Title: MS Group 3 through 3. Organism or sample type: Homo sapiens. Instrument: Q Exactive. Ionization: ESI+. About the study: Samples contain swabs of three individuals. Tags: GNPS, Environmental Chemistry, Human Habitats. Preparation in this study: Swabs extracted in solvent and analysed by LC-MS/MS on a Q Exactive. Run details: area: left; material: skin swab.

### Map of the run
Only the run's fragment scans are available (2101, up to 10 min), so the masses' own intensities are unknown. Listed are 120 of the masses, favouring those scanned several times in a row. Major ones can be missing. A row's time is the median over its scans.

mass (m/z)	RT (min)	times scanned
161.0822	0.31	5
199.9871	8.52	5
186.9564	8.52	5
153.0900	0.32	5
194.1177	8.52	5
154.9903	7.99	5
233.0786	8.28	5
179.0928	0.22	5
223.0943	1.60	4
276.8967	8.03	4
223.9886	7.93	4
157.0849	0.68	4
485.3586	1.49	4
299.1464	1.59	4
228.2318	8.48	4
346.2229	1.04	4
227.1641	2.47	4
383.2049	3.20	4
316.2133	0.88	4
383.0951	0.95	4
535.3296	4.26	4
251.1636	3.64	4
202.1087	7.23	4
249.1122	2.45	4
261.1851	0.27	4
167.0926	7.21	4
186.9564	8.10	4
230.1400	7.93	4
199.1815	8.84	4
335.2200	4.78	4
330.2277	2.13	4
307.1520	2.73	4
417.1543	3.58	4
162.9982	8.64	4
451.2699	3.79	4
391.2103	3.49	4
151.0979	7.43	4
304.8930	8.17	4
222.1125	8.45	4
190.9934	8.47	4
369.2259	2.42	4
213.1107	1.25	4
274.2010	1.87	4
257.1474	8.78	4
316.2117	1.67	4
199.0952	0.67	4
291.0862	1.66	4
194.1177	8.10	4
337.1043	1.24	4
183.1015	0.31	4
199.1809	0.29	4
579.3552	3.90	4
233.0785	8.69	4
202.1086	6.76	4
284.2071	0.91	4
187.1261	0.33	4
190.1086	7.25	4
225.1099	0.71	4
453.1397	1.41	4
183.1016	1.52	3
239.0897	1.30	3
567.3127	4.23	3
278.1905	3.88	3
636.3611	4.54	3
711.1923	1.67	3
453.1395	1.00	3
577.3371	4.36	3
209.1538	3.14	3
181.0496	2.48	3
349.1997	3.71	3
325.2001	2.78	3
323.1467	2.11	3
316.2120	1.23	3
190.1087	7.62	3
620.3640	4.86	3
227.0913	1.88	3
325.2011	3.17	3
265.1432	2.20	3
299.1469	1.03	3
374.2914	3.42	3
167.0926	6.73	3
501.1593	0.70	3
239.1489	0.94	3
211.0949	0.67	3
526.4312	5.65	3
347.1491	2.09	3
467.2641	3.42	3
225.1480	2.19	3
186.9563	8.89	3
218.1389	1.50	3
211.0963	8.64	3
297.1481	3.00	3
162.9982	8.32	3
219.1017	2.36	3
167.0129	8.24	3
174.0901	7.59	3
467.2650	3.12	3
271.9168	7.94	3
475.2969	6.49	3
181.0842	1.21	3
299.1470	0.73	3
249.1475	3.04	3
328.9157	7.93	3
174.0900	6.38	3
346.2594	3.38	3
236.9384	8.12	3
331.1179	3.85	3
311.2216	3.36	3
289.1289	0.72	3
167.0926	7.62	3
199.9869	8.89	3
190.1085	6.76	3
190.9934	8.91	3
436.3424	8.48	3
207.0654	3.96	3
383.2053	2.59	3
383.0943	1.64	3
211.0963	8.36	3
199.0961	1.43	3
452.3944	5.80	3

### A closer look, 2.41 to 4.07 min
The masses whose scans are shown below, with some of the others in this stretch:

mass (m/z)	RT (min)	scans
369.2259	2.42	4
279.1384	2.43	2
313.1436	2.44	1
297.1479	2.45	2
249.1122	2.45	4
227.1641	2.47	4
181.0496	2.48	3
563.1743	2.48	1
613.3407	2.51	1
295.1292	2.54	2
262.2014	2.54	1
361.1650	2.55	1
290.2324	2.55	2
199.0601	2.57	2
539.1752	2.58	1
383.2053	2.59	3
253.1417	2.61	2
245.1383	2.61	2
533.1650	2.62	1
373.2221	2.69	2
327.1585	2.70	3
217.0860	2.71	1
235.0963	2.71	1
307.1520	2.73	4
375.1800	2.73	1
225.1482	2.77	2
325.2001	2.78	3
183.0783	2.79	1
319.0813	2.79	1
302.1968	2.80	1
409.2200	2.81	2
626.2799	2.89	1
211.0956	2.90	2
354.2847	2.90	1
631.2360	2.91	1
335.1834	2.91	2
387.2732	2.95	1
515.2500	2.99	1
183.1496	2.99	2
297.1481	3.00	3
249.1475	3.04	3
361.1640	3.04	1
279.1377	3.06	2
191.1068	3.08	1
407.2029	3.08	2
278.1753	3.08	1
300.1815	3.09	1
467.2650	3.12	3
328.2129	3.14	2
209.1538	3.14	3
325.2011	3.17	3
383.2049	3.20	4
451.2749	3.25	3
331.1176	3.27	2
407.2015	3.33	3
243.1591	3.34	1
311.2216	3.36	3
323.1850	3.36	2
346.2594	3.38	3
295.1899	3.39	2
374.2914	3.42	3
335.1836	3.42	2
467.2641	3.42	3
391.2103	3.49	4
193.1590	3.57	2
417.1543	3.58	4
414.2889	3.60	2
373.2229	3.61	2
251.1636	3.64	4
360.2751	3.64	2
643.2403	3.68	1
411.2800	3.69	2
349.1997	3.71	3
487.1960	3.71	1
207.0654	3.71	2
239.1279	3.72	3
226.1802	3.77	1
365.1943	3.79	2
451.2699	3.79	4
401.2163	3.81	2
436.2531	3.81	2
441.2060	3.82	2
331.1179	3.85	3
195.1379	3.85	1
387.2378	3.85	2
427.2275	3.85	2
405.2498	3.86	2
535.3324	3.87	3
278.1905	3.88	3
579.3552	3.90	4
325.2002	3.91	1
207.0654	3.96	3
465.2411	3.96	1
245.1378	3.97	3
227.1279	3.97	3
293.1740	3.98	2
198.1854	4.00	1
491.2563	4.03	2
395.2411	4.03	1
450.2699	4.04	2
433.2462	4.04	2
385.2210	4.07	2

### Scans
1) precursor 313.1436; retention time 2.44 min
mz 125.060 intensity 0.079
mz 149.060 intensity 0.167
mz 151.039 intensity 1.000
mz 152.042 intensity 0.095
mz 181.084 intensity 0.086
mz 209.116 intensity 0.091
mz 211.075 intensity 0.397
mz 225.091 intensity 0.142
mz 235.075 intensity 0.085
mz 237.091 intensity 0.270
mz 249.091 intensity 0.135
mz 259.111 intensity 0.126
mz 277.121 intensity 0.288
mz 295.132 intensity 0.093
Composition C19H21O4+; not identified further.
Peak formulas, by exact mass:
125.060: C7H9O2+ (C12H12O2 lost)
149.060: C9H9O2+ (C10H12O2 lost)
151.039: C8H7O3+ (C11H14O lost)
209.116: C12H17O3+ (C7H4O lost)
211.075: C14H11O2+ (C5H10O2 lost)
225.091: C15H13O2+ (C4H8O2 lost)
235.075: C16H11O2+
237.091: C16H13O2+ (C3H8O2 lost)
249.091: C17H13O2+
259.111: C19H15O+ (3 H2O lost)
277.121: C19H17O2+ (2 H2O lost)
295.132: C19H19O3+ (H2O lost)

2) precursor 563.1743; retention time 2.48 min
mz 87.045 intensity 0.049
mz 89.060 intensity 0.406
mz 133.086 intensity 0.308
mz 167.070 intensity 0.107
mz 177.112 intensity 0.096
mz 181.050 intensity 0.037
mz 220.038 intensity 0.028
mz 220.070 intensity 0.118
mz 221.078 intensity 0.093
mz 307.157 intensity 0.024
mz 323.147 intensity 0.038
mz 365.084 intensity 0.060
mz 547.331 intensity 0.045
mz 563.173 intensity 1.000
Likely formula C25H32O13 ([M+Na]+, ion C25H32NaO13+).
Peak formulas, by exact mass:
87.045: C4H7O2+
89.060: C4H9O2+
133.086: C6H13O3+
167.070: C9H11O3+
177.112: C8H17O4+
181.050: C9H9O4+
220.070: C10H13NaO4+•
221.078: C10H14NaO4+
323.147: C15H24NaO6+
365.084: C15H18NaO9+ (C10H14O4 lost)
563.173: C25H32NaO13+ precursor

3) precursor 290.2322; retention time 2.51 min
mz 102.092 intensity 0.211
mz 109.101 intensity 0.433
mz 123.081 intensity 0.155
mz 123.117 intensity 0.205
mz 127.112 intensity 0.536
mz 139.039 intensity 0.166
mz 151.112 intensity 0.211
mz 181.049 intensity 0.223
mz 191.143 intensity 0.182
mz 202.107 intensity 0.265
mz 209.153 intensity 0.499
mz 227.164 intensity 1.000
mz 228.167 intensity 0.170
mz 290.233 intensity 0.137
Composition C15H32NO4+; not identified further.
Peak formulas, by exact mass:
109.101: C8H13+
123.117: C9H15+
127.112: C8H15O+ (C7H17NO3 lost)
151.112: C10H15O+
191.143: C13H19O+
209.153: C13H21O2+
227.164: C13H23O3+
290.233: C15H32NO4+ precursor

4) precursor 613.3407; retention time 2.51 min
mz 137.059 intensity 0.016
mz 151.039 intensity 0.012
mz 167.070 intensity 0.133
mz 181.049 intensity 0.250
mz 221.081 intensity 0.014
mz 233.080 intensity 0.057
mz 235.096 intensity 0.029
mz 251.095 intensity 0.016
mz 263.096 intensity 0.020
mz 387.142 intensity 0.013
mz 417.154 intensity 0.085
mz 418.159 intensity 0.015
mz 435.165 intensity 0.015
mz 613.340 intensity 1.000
[M+Na]+ of C26H54O14; a weak lead is HO-PEG13-OH, OCCOCCOCCOCCOCCOCCOCCOCCOCCOCCOCCOCCOCCO or something close to it. Another ion of the same compound would help confirm this.
Peak formulas, by exact mass:
137.059: C8H9O2+
151.039: C8H7O3+
167.070: C9H11O3+
181.049: C9H9O4+
221.081: C12H13O4+
233.080: C13H13O4+
235.096: C13H15O4+
613.340: C26H54NaO14+ precursor

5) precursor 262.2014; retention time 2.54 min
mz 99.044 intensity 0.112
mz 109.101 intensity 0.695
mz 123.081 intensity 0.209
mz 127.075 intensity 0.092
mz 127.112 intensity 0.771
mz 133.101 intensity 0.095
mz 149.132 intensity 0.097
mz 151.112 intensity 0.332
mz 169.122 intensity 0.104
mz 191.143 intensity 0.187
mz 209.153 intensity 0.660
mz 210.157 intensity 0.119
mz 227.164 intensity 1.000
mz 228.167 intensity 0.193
Likely formula C13H24O4 ([M+NH4]+, ion C13H28NO4+).
Peak formulas, by exact mass:
99.044: C5H7O2+
109.101: C8H13+
127.075: C7H11O2+
127.112: C8H15O+ (C5H13NO3 lost)
133.101: C10H13+
149.132: C11H17+
151.112: C10H15O+
169.122: C10H17O2+
191.143: C13H19O+
209.153: C13H21O2+ (2 H2O + NH3 lost)
227.164: C13H23O3+ (H2O + NH3 lost)
Chance of each structure for C13H24O4 [M+NH4]+:
CC(=O)CCC(O)C1(C)CCC(C(C)(C)O)O1: 0.11
none of these: 0.89

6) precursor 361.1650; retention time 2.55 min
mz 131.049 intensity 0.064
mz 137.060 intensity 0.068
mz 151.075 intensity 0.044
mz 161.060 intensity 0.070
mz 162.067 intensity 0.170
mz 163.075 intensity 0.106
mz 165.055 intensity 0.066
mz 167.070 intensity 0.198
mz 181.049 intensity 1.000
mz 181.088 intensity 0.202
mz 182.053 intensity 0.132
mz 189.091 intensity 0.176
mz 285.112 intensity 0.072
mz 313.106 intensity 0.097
Likely formula C20H24O6 ([M+H]+, ion C20H25O6+).
Peak formulas, by exact mass:
131.049: C9H7O+
137.060: C8H9O2+
151.075: C9H11O2+
161.060: C10H9O2+
162.067: C10H10O2+•
163.075: C10H11O2+ (C10H14O4 lost)
165.055: C9H9O3+ (C11H16O3 lost)
167.070: C9H11O3+ (C11H14O3 lost)
181.049: C9H9O4+ (C11H16O2 lost)
189.091: C12H13O2+ (C8H12O4 lost)
285.112: C17H17O4+ (C3H8O2 lost)
313.106: C18H17O5+

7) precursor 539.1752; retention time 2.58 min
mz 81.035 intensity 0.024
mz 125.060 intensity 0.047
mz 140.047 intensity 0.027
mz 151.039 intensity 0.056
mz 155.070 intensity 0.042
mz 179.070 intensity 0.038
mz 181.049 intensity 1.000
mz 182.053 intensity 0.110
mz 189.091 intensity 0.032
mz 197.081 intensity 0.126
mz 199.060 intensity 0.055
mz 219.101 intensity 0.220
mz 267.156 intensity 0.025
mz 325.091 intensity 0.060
Likely formula C25H30O13 ([M+H]+, ion C25H31O13+).
Peak formulas, by exact mass:
125.060: C7H9O2+
151.039: C8H7O3+
155.070: C8H11O3+
181.049: C9H9O4+
197.081: C10H13O4+
199.060: C9H11O5+
219.101: C13H15O3+
325.091: C15H17O8+
Chance of each structure for C25H30O13 [M+H]+:
COc1cc(C(=O)CCO)ccc1OC1OC(COC(=O)c2cc(OC)c(O)c(OC)c2)C(O)C(O)C1O (in silico): 0.09
COc1cc(C(=O)CCOC2OC(COC(=O)c3cc(OC)c(O)c(OC)c3)C(O)C(O)C2O)ccc1O (in silico): 0.03
none of these: 0.88

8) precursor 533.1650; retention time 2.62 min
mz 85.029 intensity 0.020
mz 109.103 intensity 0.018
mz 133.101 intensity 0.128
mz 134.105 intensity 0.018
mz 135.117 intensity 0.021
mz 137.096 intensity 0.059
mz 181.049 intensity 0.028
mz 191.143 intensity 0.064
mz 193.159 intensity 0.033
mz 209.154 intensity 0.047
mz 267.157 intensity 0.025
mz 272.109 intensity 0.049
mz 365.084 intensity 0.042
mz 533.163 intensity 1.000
Likely formula C24H30O12 ([M+Na]+, ion C24H30NaO12+). Likely class: Tannins.
Peak formulas, by exact mass:
85.029: C4H5O2+
133.101: C10H13+
135.117: C10H15+
137.096: C9H13O+
181.049: C9H9O4+
191.143: C13H19O+
193.159: C13H21O+
209.154: C13H21O2+
267.157: C13H24NaO4+
365.084: C15H18NaO9+ (C9H12O3 lost)
533.163: C24H30NaO12+ precursor

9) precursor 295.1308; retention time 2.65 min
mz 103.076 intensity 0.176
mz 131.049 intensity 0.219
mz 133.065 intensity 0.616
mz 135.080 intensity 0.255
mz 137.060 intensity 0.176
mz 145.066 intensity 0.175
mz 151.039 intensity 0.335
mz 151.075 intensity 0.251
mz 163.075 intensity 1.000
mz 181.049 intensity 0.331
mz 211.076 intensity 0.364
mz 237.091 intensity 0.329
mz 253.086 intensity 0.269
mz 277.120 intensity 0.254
Losses from the precursor: H2O to 277.120. Low-mass fragments fit 103.076 C5H11O2+. No confident formula. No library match.

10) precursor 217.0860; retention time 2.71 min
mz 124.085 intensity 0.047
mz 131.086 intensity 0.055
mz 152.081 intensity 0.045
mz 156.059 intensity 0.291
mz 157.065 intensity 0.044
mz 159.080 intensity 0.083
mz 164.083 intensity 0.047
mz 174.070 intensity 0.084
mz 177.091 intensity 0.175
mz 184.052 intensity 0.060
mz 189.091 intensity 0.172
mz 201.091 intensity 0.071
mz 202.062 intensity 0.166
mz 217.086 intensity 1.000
Composition C13H13O3+; not identified further.
Peak formulas, by exact mass:
131.086: C10H11+ (C3H2O3 lost)
159.080: C11H11O+ (C2H2O2 lost)
164.083: C10H12O2+•
184.052: C12H8O2+•
189.091: C12H13O2+ (CO lost)
202.062: C12H10O3+•
217.086: C13H13O3+ precursor

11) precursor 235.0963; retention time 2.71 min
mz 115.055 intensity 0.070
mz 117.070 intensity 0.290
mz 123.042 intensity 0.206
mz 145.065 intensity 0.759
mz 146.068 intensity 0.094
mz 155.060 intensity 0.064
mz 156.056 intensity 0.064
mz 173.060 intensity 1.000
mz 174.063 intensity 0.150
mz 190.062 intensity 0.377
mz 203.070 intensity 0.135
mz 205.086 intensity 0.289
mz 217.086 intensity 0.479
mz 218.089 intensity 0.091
Composition C13H15O4+; not identified further.
Peak formulas, by exact mass:
115.055: C9H7+ (C4H8O4 lost)
117.070: C9H9+ (C4H6O4 lost)
145.065: C10H9O+ (C3H6O3 lost)
173.060: C11H9O2+ (C2H6O2 lost)
190.062: C11H10O3+•
203.070: C12H11O3+ (CH4O lost)
205.086: C12H13O3+ (CH2O lost)
217.086: C13H13O3+ (H2O lost)

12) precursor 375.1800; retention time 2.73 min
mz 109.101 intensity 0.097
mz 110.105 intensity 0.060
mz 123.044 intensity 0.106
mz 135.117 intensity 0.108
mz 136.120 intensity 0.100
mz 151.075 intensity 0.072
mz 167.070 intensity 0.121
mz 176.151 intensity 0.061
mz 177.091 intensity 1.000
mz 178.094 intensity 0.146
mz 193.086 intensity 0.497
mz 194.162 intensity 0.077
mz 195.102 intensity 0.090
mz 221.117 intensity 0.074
Likely formula C21H26O6 ([M+H]+, ion C21H27O6+).
Peak formulas, by exact mass:
109.101: C8H13+
123.044: C7H7O2+
135.117: C10H15+
151.075: C9H11O2+
167.070: C9H11O3+
177.091: C11H13O2+ (C10H14O4 lost)
193.086: C11H13O3+ (C10H14O3 lost)
195.102: C11H15O3+ (C10H12O3 lost)
221.117: C13H17O3+ (C8H10O3 lost)
Chance of each structure for C21H26O6 [M+H]+:
Hexahydrocurcumin, COc1cc(CCC(=O)CC(O)CCc2ccc(O)c(OC)c2)ccc1O: 0.05
CC=Cc1cc(OC)c(O)c(C(CO)Cc2cc(OC)c(O)c(OC)c2)c1: 0.04
COc1cc(C2Oc3c(OC)cc(CCCO)cc3C2C)cc(OC)c1O (in silico): 0.04
none of these: 0.87

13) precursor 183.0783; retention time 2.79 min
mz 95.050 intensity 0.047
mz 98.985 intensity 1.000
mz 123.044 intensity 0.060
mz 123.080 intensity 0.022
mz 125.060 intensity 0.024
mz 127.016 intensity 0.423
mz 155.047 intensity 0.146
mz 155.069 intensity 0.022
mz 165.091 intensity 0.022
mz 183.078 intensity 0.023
[M+H]+ of C6H15O4P: Triethyl phosphate, CCOP(=O)(OCC)OCC.
Peak formulas, by exact mass:
95.050: C6H7O+
98.985: H4O4P+ (C6H12 lost)
127.016: C2H8O4P+ (C4H8 lost)
155.047: C4H12O4P+ (C2H4 lost)
183.078: C6H16O4P+ precursor
Chance of each structure for C6H15O4P [M+H]+:
Triethyl phosphate, CCOP(=O)(OCC)OCC: 0.97
none of these: 0.03

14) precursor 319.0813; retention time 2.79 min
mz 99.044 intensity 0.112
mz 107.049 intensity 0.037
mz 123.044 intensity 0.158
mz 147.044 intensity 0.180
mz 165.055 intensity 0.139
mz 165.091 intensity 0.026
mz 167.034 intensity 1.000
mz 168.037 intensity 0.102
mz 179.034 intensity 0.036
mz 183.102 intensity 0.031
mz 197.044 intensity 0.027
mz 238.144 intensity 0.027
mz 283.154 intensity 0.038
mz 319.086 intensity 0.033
Likely formula C16H14O7 ([M+H]+, ion C16H15O7+).
Peak formulas, by exact mass:
99.044: C5H7O2+
123.044: C7H7O2+ (C9H8O5 lost)
147.044: C9H7O2+ (C7H8O5 lost)
165.055: C9H9O3+ (C7H6O4 lost)
167.034: C8H7O4+ (C8H8O3 lost)
Chance of each structure for C16H14O7 [M+H]+:
O=Cc1c(O)cc(O)c2c1OC(c1ccc(O)c(O)c1)C(O)C2: 0.09
O=Cc1c(O)cc2c(c1O)CC(O)C(c1ccc(O)c(O)c1)O2: 0.08
none of these: 0.83

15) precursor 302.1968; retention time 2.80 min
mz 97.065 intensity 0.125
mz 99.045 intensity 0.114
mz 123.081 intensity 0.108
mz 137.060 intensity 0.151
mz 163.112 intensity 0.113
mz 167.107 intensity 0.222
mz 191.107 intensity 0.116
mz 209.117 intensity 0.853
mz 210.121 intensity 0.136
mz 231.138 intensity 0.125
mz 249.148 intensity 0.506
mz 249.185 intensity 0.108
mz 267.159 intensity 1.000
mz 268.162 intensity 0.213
Likely formula C15H24O5 ([M+NH4]+, ion C15H28NO5+).
Peak formulas, by exact mass:
97.065: C6H9O+
99.045: C5H7O2+
137.060: C8H9O2+
163.112: C11H15O+
167.107: C10H15O2+ (C5H13NO3 lost)
191.107: C12H15O2+
209.117: C12H17O3+
231.138: C15H19O2+
249.148: C15H21O3+ (2 H2O + NH3 lost)
267.159: C15H23O4+ (H2O + NH3 lost)

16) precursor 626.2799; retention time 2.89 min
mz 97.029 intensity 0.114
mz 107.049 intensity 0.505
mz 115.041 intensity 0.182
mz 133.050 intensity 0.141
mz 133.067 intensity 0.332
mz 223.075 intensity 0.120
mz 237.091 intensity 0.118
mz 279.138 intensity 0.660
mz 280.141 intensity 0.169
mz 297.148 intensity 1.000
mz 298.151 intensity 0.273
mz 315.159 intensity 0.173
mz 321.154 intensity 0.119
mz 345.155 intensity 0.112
Likely formula C30H40O13 ([M+NH4]+, ion C30H44NO13+).
Peak formulas, by exact mass:
97.029: C5H5O2+
107.049: C7H7O+
133.050: C5H9O4+
223.075: C15H11O2+
237.091: C16H13O2+
279.138: C19H19O2+
297.148: C19H21O3+
315.159: C19H23O4+
321.154: C14H25O8+
345.155: C16H25O8+

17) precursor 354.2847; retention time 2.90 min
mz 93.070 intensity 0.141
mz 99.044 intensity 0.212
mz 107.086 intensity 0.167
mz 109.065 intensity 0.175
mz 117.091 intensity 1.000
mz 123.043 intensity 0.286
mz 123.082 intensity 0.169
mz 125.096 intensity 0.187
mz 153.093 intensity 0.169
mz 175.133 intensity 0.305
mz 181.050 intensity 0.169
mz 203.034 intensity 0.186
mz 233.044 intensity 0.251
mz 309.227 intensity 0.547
Likely formula C17H36O6 ([M+NH4]+, ion C17H40NO6+).
Peak formulas, by exact mass:
93.070: C7H9+
99.044: C5H7O2+
107.086: C8H11+
109.065: C7H9O+
117.091: C6H13O2+
123.043: C7H7O2+
175.133: C9H19O3+
309.227: C15H33O6+ (C2H7N lost)
Chance of each structure for C17H36O6 [M+NH4]+:
CCOCC(C)OCC(C)OCC(C)OCC(C)OCC(C)O: 0.17
CCOC(C)COC(C)COC(C)COC(C)COC(C)CO: 0.05
none of these: 0.78

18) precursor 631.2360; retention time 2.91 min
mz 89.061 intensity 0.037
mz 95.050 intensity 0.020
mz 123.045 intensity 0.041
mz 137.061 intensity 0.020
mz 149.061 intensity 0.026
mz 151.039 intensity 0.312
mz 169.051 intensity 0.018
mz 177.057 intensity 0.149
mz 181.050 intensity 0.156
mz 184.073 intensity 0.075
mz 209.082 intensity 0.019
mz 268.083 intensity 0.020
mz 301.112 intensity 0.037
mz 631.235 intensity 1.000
Comes out with scan 16, and the two masses fit one molecule, C30H40O13, as [M+NH4]+ there and [M+Na]+ here. That would make the ion C30H40NaO13+.
Peak formulas, by exact mass:
149.061: C9H9O2+
151.039: C8H7O3+
181.050: C9H9O4+
631.235: C30H40NaO13+ precursor

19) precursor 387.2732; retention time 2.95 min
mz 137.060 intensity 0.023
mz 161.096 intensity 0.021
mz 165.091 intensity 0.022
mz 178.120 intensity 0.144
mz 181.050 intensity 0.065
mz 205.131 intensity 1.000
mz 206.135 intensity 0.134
Composition C20H36N4NaO2+; not identified further.
Peak formulas, by exact mass:
178.120: C9H17NNaO+
205.131: C10H18N2NaO+ (C10H18N2O lost)

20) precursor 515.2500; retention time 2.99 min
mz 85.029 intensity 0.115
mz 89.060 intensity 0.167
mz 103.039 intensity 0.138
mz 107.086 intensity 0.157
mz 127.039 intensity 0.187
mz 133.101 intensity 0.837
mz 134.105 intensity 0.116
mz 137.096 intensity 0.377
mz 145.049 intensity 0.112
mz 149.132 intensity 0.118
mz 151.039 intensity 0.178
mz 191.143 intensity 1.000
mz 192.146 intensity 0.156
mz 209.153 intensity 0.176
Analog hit: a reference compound | CC1=C(C=CC(C)OC2OC(CO)C(O)C(O)C2OC2OCC(O)(CO)C2O)C(C)(C)CC(=O)C1 | [M+H]+ | delta +12.0000 | +C. 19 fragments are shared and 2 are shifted. Ion C25H39O11+, neutral C25H38O11. Treat the relationship as a lead only.
Peak formulas, by exact mass:
85.029: C4H5O2+
107.086: C8H11+
133.101: C10H13+
137.096: C9H13O+
145.049: C6H9O4+
149.132: C11H17+
191.143: C13H19O+
209.153: C13H21O2+

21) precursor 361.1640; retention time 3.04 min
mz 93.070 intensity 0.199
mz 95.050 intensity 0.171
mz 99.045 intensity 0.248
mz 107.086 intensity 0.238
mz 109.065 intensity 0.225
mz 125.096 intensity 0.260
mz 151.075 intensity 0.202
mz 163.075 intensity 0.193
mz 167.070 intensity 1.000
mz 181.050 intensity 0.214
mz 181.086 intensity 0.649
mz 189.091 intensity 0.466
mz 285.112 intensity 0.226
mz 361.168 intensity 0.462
Composition C20H25O6+; not identified further.
Peak formulas, by exact mass:
93.070: C7H9+
95.050: C6H7O+
99.045: C5H7O2+
107.086: C8H11+
109.065: C7H9O+
151.075: C9H11O2+
163.075: C10H11O2+ (C10H14O4 lost)
167.070: C9H11O3+ (C11H14O3 lost)
181.050: C9H9O4+ (C11H16O2 lost)
181.086: C10H13O3+ (C10H12O3 lost)
189.091: C12H13O2+ (C8H12O4 lost)
285.112: C17H17O4+ (C3H8O2 lost)
361.168: C20H25O6+ precursor

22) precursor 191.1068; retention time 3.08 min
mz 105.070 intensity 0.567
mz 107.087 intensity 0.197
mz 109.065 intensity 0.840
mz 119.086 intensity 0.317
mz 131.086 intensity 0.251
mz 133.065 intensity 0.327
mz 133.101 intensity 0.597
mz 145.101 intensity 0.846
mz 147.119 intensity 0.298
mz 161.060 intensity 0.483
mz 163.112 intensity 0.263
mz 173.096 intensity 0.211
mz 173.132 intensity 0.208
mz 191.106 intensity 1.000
Composition C12H15O2+; not identified further.
Peak formulas, by exact mass:
105.070: C8H9+ (C4H6O2 lost)
109.065: C7H9O+ (C5H6O lost)
119.086: C9H11+ (C3H4O2 lost)
131.086: C10H11+ (C2H4O2 lost)
133.065: C9H9O+ (C3H6O lost)
133.101: C10H13+ (C2H2O2 lost)
145.101: C11H13+ (CH2O2 lost)
161.060: C10H9O2+ (C2H6 lost)
163.112: C11H15O+ (CO lost)
173.096: C12H13O+ (H2O lost)
191.106: C12H15O2+ precursor

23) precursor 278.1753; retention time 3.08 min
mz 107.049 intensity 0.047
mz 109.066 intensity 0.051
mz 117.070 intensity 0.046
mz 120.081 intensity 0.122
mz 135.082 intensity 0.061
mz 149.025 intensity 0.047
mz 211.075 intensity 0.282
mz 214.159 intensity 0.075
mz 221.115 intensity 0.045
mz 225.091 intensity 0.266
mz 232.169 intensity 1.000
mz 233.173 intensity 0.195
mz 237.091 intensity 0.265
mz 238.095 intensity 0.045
Likely formula C16H23NO3 ([M+H]+, ion C16H24NO3+).
Peak formulas, by exact mass:
107.049: C7H7O+ (C9H17NO2 lost)
117.070: C9H9+ (C7H15NO3 lost)
120.081: C8H10N+ (C8H14O3 lost)
214.159: C15H20N+ (CH2O2 + H2O lost)
232.169: C15H22NO+ (CH2O2 lost)

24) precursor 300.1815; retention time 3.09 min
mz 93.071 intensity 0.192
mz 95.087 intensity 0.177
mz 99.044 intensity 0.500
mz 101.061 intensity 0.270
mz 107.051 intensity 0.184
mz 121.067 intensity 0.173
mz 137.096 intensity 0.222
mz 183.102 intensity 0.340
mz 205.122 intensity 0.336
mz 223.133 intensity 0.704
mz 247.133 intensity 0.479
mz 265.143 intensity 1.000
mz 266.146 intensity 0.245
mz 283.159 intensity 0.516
Likely formula C15H22O5 ([M+NH4]+, ion C15H26NO5+).
Peak formulas, by exact mass:
93.071: C7H9+
99.044: C5H7O2+
137.096: C9H13O+ (C6H13NO4 lost)
183.102: C10H15O3+ (C5H11NO2 lost)
205.122: C13H17O2+
223.133: C13H19O3+ (C2H7NO2 lost)
247.133: C15H19O3+ (2 H2O + NH3 lost)
265.143: C15H21O4+ (H2O + NH3 lost)

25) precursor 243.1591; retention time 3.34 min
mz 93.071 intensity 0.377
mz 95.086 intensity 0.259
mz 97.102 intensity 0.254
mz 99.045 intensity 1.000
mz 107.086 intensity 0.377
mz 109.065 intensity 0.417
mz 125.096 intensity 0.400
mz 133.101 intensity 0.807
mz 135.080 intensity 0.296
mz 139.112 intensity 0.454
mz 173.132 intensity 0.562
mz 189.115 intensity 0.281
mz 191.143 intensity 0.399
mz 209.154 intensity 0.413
Likely formula C13H22O4 ([M+H]+, ion C13H23O4+).
Peak formulas, by exact mass:
95.086: C7H11+ (C6H12O4 lost)
97.102: C7H13+ (C6H10O4 lost)
99.045: C5H7O2+ (C8H16O2 lost)
107.086: C8H11+ (C5H12O4 lost)
109.065: C7H9O+ (C6H14O3 lost)
133.101: C10H13+
139.112: C9H15O+ (C4H8O3 lost)

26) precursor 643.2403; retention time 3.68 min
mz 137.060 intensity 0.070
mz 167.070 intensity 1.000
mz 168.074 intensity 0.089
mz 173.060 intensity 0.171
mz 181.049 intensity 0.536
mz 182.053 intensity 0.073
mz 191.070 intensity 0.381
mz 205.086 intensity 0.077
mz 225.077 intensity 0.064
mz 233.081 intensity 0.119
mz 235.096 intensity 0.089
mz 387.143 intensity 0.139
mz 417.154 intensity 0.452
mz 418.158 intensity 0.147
Likely formula C33H38O13 ([M+H]+, ion C33H39O13+).
Peak formulas, by exact mass:
137.060: C8H9O2+
167.070: C9H11O3+
173.060: C11H9O2+
181.049: C9H9O4+
191.070: C11H11O3+
205.086: C12H13O3+
225.077: C11H13O5+
233.081: C13H13O4+
235.096: C13H15O4+
387.143: C21H23O7+
417.154: C22H25O8+

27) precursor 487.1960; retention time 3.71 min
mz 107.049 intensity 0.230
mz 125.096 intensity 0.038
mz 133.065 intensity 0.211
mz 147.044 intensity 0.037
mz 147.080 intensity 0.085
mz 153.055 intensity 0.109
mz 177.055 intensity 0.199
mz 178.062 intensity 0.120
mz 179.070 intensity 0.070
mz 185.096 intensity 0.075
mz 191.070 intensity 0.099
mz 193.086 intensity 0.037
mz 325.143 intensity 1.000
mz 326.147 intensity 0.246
Level 4: C26H31O9+.
Peak formulas, by exact mass:
107.049: C7H7O+
133.065: C9H9O+
147.080: C10H11O+
153.055: C8H9O3+
177.055: C10H9O3+
178.062: C10H10O3+•
179.070: C10H11O3+
185.096: C13H13O+
191.070: C11H11O3+
325.143: C20H21O4+ (C6H10O5 lost)

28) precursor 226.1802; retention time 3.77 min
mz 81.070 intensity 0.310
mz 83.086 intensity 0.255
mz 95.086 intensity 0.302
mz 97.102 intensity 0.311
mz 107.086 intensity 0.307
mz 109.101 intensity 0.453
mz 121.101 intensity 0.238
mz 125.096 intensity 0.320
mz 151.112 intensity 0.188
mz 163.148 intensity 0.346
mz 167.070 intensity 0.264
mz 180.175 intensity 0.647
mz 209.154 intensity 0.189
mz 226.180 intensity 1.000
Composition C13H24NO2+; not identified further.
Peak formulas, by exact mass:
81.070: C6H9+ (C7H15NO2 lost)
83.086: C6H11+ (C7H13NO2 lost)
95.086: C7H11+ (C6H13NO2 lost)
97.102: C7H13+ (C6H11NO2 lost)
107.086: C8H11+ (C5H13NO2 lost)
109.101: C8H13+ (C5H11NO2 lost)
151.112: C10H15O+ (C3H9NO lost)
163.148: C12H19+ (CH5NO2 lost)
180.175: C12H22N+ (CH2O2 lost)
209.154: C13H21O2+ (NH3 lost)
226.180: C13H24NO2+ precursor

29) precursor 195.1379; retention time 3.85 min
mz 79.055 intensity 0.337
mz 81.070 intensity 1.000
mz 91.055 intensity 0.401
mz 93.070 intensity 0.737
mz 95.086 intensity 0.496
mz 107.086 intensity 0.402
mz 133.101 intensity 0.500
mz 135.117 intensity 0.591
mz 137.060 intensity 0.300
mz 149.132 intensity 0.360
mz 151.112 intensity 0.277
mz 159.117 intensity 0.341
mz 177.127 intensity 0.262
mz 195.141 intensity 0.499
Composition C12H19O2+; not identified further.
Peak formulas, by exact mass:
79.055: C6H7+ (C6H12O2 lost)
81.070: C6H9+ (C6H10O2 lost)
91.055: C7H7+ (C5H12O2 lost)
93.070: C7H9+ (C5H10O2 lost)
95.086: C7H11+ (C5H8O2 lost)
107.086: C8H11+ (C4H8O2 lost)
133.101: C10H13+ (C2H6O2 lost)
135.117: C10H15+ (C2H4O2 lost)
137.060: C8H9O2+ (C4H10 lost)
149.132: C11H17+ (CH2O2 lost)
151.112: C10H15O+ (C2H4O lost)
159.117: C12H15+ (2 H2O lost)
177.127: C12H17O+ (H2O lost)

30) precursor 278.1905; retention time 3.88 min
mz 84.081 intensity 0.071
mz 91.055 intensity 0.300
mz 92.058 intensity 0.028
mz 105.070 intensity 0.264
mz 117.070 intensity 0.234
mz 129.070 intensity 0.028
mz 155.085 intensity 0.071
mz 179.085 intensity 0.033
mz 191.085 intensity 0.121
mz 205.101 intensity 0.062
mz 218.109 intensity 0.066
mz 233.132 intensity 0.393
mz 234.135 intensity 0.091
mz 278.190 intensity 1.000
Composition C20H24N+; not identified further. Likely class: Dibenzocycloheptenes.
Peak formulas, by exact mass:
84.081: C5H10N+ (C15H14 lost)
91.055: C7H7+ (C13H17N lost)
105.070: C8H9+ (C12H15N lost)
117.070: C9H9+ (C11H15N lost)
129.070: C10H9+ (C10H15N lost)
155.085: C12H11+ (C8H13N lost)
179.085: C14H11+ (C6H13N lost)
191.085: C15H11+ (C5H13N lost)
205.101: C16H13+ (C4H11N lost)
218.109: C17H14+•
233.132: C18H17+ (C2H7N lost)
278.190: C20H24N+ precursor

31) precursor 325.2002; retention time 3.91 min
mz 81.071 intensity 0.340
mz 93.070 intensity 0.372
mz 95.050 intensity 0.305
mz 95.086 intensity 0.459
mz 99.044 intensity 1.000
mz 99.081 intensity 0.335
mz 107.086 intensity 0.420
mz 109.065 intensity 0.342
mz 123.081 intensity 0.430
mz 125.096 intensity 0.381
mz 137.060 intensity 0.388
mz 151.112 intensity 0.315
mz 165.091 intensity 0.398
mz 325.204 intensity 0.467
Likely formula C18H28O5 ([M+H]+, ion C18H29O5+).
Peak formulas, by exact mass:
81.071: C6H9+
93.070: C7H9+
95.050: C6H7O+
95.086: C7H11+
99.044: C5H7O2+
99.081: C6H11O+
107.086: C8H11+
109.065: C7H9O+
137.060: C8H9O2+ (C10H20O3 lost)
151.112: C10H15O+ (C8H14O4 lost)
165.091: C10H13O2+ (C8H16O3 lost)
325.204: C18H29O5+ precursor
Chance of each structure for C18H28O5 [M+H]+:
Hymeglusin, CC(=CC(=O)O)C=C(C)CC(C)CCCCC1OC(=O)C1CO: 0.09
CC12CC3OCCCC3OC1CC1OC3CCCOC3CC1O2: 0.05
none of these: 0.86

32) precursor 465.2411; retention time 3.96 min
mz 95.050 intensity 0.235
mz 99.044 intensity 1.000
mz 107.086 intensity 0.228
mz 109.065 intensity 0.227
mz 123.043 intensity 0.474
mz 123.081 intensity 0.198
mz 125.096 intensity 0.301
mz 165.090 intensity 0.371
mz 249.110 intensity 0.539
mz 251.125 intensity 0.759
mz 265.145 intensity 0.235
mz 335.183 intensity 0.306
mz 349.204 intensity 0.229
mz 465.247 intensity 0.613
Low-mass fragments fit 109.065 C7H9O+, 107.086 C8H11+, 99.044 C5H7O2+, 95.050 C6H7O+. No confident formula. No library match.

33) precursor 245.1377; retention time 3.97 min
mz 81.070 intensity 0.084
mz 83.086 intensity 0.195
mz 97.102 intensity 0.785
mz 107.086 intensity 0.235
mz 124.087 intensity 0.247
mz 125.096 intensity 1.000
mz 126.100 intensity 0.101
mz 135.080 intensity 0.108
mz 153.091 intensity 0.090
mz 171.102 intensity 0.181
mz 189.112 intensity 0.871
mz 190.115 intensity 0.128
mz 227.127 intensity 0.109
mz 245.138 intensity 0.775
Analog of Diethyl 2-methyl-3-oxosuccinate (CCOC(=O)C(=O)C(C)C(=O)OCC); mass difference +42.0470, +C3H6. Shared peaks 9, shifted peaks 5. Ion C12H21O5+, neutral C12H20O5. The scaffold is a hypothesis.
Peak formulas, by exact mass:
81.070: C6H9+ (C6H12O5 lost)
83.086: C6H11+ (C6H10O5 lost)
97.102: C7H13+ (C5H8O5 lost)
107.086: C8H11+ (C4H10O5 lost)
153.091: C9H13O2+ (C3H8O3 lost)
171.102: C9H15O3+ (C3H6O2 lost)
189.112: C9H17O4+ (C3H4O lost)
245.138: C12H21O5+ precursor

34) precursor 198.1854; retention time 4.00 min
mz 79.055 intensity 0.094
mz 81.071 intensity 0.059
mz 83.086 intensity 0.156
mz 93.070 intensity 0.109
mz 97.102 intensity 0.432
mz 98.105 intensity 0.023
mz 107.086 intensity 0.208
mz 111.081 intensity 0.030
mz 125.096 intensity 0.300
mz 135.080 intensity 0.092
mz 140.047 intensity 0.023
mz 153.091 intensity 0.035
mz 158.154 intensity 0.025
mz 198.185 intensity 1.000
Composition C12H24NO+; not identified further.
Peak formulas, by exact mass:
79.055: C6H7+
81.071: C6H9+ (C6H15NO lost)
83.086: C6H11+ (C6H13NO lost)
93.070: C7H9+
97.102: C7H13+ (C5H11NO lost)
107.086: C8H11+
111.081: C7H11O+ (C5H13N lost)
158.154: C9H20NO+ (C3H4 lost)
198.185: C12H24NO+ precursor

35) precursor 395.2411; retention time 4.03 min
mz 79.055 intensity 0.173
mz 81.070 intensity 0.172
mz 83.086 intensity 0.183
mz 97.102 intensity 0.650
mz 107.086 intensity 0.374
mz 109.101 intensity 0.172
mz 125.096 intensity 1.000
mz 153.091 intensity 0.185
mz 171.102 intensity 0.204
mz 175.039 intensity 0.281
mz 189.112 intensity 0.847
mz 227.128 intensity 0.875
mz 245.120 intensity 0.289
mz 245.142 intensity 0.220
Low-mass fragments fit 171.102 C9H15O3+, 109.101 C8H13+, 107.086 C8H11+, 97.102 C7H13+, 83.086 C6H11+, 81.070 C6H9+, 79.055 C6H7+. Candidate ion formulas, none certain: C22H35O6+ 0.11. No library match.

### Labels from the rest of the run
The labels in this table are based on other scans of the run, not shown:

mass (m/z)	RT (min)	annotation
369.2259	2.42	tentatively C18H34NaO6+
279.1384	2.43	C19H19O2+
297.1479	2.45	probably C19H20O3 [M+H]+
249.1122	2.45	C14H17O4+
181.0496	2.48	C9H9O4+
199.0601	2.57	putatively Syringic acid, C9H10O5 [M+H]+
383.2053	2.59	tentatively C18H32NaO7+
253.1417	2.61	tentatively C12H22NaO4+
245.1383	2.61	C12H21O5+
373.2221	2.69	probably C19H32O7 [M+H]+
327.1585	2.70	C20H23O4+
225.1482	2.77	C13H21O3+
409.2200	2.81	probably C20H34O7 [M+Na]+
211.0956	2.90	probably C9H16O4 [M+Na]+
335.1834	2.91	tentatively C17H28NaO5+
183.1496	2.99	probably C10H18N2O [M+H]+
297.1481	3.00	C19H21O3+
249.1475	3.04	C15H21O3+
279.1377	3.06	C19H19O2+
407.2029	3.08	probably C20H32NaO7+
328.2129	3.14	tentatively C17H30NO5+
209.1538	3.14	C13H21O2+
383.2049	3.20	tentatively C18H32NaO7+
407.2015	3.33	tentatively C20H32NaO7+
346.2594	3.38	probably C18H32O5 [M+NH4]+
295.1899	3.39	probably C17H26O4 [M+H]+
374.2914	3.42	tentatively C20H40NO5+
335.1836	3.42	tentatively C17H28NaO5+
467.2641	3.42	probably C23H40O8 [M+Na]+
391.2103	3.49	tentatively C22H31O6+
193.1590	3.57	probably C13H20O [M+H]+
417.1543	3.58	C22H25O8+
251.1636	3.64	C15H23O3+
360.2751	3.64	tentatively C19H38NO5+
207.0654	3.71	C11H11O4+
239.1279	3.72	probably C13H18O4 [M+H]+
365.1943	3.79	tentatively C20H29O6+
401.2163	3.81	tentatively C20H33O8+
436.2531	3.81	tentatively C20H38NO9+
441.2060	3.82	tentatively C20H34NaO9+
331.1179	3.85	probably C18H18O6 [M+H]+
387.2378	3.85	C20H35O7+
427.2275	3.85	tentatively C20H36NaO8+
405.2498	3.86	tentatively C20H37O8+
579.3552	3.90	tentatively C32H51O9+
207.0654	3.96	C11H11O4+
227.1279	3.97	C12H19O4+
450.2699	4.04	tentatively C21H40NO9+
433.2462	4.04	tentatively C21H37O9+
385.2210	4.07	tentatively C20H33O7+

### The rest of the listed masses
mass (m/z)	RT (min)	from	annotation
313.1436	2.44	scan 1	C19H21O4+
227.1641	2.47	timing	probably [M+H-H2O]+ of the molecule that gives 262.2014 (C13H24O4)
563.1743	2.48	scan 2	probably C25H32O13 [M+Na]+
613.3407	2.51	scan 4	tentatively HO-PEG13-OH or an isomer, C26H54O14 [M+Na]+, usually a lab contaminant
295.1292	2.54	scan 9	unknown
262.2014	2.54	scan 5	probably C13H24O4 [M+NH4]+
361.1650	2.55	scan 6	probably C20H24O6 [M+H]+
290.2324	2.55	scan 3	C15H32NO4+
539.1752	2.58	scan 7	probably C25H30O13 [M+H]+
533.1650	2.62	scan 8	probably C24H30O12 [M+Na]+
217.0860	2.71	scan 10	C13H13O3+
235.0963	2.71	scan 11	C13H15O4+
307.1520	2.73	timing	probably [M+Na]+ of the molecule that gives 302.1968 (C15H24O5)
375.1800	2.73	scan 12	probably C21H26O6 [M+H]+
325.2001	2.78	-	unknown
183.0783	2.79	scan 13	Triethyl phosphate, C6H15O4P [M+H]+, usually a lab contaminant
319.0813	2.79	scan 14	probably C16H14O7 [M+H]+
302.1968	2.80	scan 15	probably C15H24O5 [M+NH4]+
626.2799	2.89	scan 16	probably C30H40O13 [M+NH4]+
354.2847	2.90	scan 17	probably C17H36O6 [M+NH4]+
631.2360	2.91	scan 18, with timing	probably [M+Na]+ of the molecule that gives 626.2799 (C30H40O13)
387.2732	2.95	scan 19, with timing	probably [2M+Na]+ of the molecule that gives 183.1496 (C10H18N2O)
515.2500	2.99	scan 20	probably C25H38O11 [M+H]+
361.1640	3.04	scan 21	C20H25O6+
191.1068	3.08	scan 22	C12H15O2+
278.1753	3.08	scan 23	probably C16H23NO3 [M+H]+
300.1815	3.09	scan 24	probably C15H22O5 [M+NH4]+
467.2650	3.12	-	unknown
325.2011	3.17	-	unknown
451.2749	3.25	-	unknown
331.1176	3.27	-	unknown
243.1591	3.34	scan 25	probably C13H22O4 [M+H]+
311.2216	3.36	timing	probably [M+H-H2O]+ of the molecule that gives 346.2594 (C18H32O5)
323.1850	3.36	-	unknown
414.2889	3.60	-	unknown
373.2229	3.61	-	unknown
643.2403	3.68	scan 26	probably C33H38O13 [M+H]+
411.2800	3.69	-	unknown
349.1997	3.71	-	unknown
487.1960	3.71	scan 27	C26H31O9+
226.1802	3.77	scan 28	C13H24NO2+
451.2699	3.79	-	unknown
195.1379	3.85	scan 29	C12H19O2+
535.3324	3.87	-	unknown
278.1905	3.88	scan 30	C20H24N+
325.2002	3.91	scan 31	probably C18H28O5 [M+H]+
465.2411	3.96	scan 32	unknown
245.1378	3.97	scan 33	C12H21O5+
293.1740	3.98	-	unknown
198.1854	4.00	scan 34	C12H24NO+
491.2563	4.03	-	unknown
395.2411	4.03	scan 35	unknown

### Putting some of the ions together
- At 2.54 min, 2 masses probably come from one molecule, C13H24O4: 262.2014 [M+NH4]+ and 227.1641 [M+H-H2O]+.
- At 2.80 min, 2 masses probably come from one molecule, C15H24O5: 302.1968 [M+NH4]+ and 307.1520 [M+Na]+.
- At 2.89 min, 2 masses probably come from one molecule, C30H40O13: 626.2799 [M+NH4]+ and 631.2360 [M+Na]+.
- At 2.99 min, 2 masses probably come from one molecule, C10H18N2O: 183.1496 [M+H]+ and 387.2732 [2M+Na]+.
- At 3.38 min, 2 masses probably come from one molecule, C18H32O5: 346.2594 [M+NH4]+ and 311.2216 [M+H-H2O]+.